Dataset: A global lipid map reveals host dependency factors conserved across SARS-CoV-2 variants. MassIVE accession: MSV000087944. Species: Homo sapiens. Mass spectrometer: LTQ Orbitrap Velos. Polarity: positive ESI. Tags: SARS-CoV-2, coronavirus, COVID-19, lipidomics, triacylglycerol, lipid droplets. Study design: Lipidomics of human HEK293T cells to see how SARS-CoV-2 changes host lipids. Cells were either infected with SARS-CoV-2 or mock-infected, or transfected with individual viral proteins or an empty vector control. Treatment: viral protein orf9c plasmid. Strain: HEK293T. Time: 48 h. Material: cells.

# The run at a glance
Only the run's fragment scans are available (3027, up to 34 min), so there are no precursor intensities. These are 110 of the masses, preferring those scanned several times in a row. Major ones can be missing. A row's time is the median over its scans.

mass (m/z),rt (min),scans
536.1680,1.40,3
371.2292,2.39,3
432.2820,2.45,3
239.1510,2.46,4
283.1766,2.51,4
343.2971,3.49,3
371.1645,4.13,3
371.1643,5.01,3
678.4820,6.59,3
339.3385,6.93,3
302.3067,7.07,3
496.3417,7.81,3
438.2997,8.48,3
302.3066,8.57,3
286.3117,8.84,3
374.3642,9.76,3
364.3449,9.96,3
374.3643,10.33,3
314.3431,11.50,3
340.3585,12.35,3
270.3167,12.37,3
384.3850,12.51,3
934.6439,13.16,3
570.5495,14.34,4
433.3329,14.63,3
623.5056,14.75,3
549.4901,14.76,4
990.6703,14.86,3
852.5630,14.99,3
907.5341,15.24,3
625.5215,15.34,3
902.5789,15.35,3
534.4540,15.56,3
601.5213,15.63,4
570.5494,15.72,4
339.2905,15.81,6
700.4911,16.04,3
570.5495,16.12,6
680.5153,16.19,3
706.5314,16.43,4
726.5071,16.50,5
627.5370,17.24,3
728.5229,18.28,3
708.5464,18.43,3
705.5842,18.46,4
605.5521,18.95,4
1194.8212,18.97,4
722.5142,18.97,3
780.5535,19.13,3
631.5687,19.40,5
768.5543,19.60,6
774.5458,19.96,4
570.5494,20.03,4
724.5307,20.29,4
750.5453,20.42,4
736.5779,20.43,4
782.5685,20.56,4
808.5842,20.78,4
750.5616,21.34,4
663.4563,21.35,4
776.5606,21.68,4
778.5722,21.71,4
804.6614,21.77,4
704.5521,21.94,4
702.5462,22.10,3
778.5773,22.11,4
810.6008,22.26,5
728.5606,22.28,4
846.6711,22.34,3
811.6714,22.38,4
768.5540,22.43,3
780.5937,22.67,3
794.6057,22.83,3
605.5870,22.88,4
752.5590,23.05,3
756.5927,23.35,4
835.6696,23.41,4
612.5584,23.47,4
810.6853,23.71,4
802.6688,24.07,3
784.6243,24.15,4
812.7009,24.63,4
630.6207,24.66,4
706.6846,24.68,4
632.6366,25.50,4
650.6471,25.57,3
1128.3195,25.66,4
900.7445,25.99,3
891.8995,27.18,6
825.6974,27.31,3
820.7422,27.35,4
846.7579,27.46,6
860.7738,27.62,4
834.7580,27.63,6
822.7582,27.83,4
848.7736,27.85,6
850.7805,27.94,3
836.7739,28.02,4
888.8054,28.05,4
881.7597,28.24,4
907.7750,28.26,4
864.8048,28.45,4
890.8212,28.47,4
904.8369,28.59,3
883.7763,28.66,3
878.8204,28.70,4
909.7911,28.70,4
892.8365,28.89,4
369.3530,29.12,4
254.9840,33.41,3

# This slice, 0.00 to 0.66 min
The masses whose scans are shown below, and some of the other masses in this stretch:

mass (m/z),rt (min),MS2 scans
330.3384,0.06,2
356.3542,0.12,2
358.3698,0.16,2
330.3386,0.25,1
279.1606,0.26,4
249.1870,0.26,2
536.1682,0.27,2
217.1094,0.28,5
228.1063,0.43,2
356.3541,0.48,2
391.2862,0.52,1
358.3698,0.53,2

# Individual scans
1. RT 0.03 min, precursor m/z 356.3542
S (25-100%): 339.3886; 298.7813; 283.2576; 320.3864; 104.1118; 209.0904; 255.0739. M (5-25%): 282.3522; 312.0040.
Composition C22H46NO2+; not identified further. A better scan would help confirm this. Some main peaks are unassigned, so the spectrum may be mixed.

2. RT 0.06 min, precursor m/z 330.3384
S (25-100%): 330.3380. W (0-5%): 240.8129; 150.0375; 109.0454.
Tentative composition C20H44NO2+.

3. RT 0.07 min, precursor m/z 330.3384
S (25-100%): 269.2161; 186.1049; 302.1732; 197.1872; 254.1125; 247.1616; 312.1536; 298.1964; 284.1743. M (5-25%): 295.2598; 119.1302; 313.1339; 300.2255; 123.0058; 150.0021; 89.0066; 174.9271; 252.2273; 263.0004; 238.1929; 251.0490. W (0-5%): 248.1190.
Tentative composition C20H44NO2+. A better scan would help confirm this. Some main peaks are unassigned, so the spectrum may be mixed.

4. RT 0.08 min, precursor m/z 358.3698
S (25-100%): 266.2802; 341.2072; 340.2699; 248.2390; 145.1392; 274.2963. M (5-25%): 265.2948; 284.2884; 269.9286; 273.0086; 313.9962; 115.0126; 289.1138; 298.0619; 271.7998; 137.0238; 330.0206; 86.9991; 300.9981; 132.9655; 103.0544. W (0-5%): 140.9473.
Tentative composition C22H48NO2+. A better scan would help confirm this. Some main peaks are unassigned, so the spectrum may be mixed.

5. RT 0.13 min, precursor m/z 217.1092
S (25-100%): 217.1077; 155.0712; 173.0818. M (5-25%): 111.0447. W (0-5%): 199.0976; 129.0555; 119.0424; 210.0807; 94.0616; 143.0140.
Losses from the precursor: H2O to 199.0976. Fragments with one fitting formula: 173.0818 C8H13O4+, 155.0712 C8H11O3+, 129.0555 C6H9O3+, 111.0447 C6H7O2+.

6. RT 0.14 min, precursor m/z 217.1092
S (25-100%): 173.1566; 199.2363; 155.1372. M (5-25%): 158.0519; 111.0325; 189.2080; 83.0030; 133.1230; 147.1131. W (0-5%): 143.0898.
Not annotated.

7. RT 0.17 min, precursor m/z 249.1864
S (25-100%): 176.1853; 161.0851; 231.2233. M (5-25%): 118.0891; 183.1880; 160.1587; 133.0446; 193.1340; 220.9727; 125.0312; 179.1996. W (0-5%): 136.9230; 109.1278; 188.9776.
Composition C16H25O2+; not identified further. A better scan would help confirm this. Some main peaks are unassigned, so the spectrum may be mixed.

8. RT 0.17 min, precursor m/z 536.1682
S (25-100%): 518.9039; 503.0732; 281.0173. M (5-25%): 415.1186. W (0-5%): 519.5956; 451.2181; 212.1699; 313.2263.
Reads as siloxane background ion. A better scan would help confirm this.

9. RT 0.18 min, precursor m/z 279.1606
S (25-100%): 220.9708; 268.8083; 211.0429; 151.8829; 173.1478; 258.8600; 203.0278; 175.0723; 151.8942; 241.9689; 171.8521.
Tentative composition C16H23O4+. A better scan would help confirm this.

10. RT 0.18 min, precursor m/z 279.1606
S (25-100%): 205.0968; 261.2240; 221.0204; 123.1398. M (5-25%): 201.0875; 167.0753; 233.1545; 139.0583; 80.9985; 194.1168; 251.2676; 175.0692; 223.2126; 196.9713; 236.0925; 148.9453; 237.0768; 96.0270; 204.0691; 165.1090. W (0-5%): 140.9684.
Tentative composition C16H23O4+. A better scan would help confirm this. Some main peaks are unassigned, so the spectrum may be mixed.

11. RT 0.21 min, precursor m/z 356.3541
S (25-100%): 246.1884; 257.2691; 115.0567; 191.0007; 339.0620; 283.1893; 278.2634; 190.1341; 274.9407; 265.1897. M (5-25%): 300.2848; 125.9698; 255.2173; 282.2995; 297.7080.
Tentative composition C22H46NO2+. Some main peaks are unassigned, so the spectrum may be mixed.

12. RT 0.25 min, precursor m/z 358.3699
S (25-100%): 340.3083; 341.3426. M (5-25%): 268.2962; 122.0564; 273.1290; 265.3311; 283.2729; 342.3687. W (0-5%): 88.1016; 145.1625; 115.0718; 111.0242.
Tentative composition C22H48NO2+. A better scan would help confirm this. Some main peaks are unassigned, so the spectrum may be mixed.

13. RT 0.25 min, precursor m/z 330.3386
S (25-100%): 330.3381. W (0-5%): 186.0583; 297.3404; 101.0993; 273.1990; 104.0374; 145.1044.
Composition C20H44NO2+; not identified further. A better scan would help confirm this.

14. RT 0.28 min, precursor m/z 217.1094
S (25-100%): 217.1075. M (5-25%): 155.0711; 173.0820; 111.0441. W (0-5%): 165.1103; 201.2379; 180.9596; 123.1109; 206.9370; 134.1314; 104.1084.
Fragments with one fitting formula: 155.0711 C8H11O3+.

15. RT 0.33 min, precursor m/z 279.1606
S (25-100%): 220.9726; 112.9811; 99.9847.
Tentative composition C16H23O4+. A better scan would help confirm this.

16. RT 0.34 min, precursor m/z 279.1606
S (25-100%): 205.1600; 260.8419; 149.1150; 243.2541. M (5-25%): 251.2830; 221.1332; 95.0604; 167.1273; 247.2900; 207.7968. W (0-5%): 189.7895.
Losses from the precursor: C2H2O3 to 205.1600. Fragments with one fitting formula: 95.0604 C5H7N2+.

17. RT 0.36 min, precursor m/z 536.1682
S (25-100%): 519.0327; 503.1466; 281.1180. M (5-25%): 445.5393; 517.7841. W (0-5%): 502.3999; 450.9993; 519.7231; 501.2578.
Reads as siloxane background ion. A better scan would help confirm this.

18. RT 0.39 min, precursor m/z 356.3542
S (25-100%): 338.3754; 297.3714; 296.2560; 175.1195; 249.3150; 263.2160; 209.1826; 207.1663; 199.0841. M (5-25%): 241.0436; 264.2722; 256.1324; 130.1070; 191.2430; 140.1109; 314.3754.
Tentative composition C22H46NO2+. A better scan would help confirm this. Some main peaks are unassigned, so the spectrum may be mixed.

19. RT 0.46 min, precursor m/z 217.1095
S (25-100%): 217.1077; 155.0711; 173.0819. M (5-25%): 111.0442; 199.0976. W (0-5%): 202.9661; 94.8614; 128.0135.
Fragments with one fitting formula: 173.0819 C8H13O4+, 155.0711 C8H11O3+.

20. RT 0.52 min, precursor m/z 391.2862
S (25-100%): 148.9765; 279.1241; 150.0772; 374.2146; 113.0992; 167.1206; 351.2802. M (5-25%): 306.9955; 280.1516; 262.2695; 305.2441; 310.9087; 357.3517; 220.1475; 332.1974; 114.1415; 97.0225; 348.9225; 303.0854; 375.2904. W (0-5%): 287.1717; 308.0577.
Tentative composition C24H39O4+. A better scan would help confirm this. Some main peaks are unassigned, so the spectrum may be mixed.

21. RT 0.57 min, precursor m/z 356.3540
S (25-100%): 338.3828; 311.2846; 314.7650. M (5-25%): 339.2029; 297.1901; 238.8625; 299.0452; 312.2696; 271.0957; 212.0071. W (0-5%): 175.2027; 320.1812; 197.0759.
Tentative composition C22H46NO2+. Some main peaks are unassigned, so the spectrum may be mixed.

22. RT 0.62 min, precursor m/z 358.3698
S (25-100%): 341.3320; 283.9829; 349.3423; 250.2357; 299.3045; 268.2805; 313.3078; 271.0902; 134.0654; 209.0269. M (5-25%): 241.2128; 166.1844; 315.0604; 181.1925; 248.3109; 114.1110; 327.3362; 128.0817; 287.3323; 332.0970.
Tentative composition C22H48NO2+. Some main peaks are unassigned, so the spectrum may be mixed.

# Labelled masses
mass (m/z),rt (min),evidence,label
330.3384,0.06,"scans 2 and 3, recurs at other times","tentatively C20H44NO2+ (perhaps background, or a peak's tail)"
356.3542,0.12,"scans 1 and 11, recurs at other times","probably C22H46NO2+ (the spectrum may be mixed) (perhaps background, or a peak's tail)"
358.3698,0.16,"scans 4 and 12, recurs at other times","tentatively C22H48NO2+ (the spectrum may be mixed) (perhaps background, or a peak's tail)"
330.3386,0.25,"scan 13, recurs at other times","probably C20H44NO2+ (perhaps background, or a peak's tail)"
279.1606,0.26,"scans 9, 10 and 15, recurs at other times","tentatively C16H23O4+ (perhaps background, or a peak's tail)"
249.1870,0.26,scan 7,probably C16H25O2+ (the spectrum may be mixed)
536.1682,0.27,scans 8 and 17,probably a siloxane background ion
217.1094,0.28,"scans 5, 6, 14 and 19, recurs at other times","not assigned (perhaps background, or a peak's tail)"
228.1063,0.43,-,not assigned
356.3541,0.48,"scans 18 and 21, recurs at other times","tentatively C22H46NO2+ (the spectrum may be mixed) (perhaps background, or a peak's tail)"
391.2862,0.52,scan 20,tentatively C24H39O4+ (the spectrum may be mixed)
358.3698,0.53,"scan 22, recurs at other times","tentatively C22H48NO2+ (the spectrum may be mixed) (perhaps background, or a peak's tail)"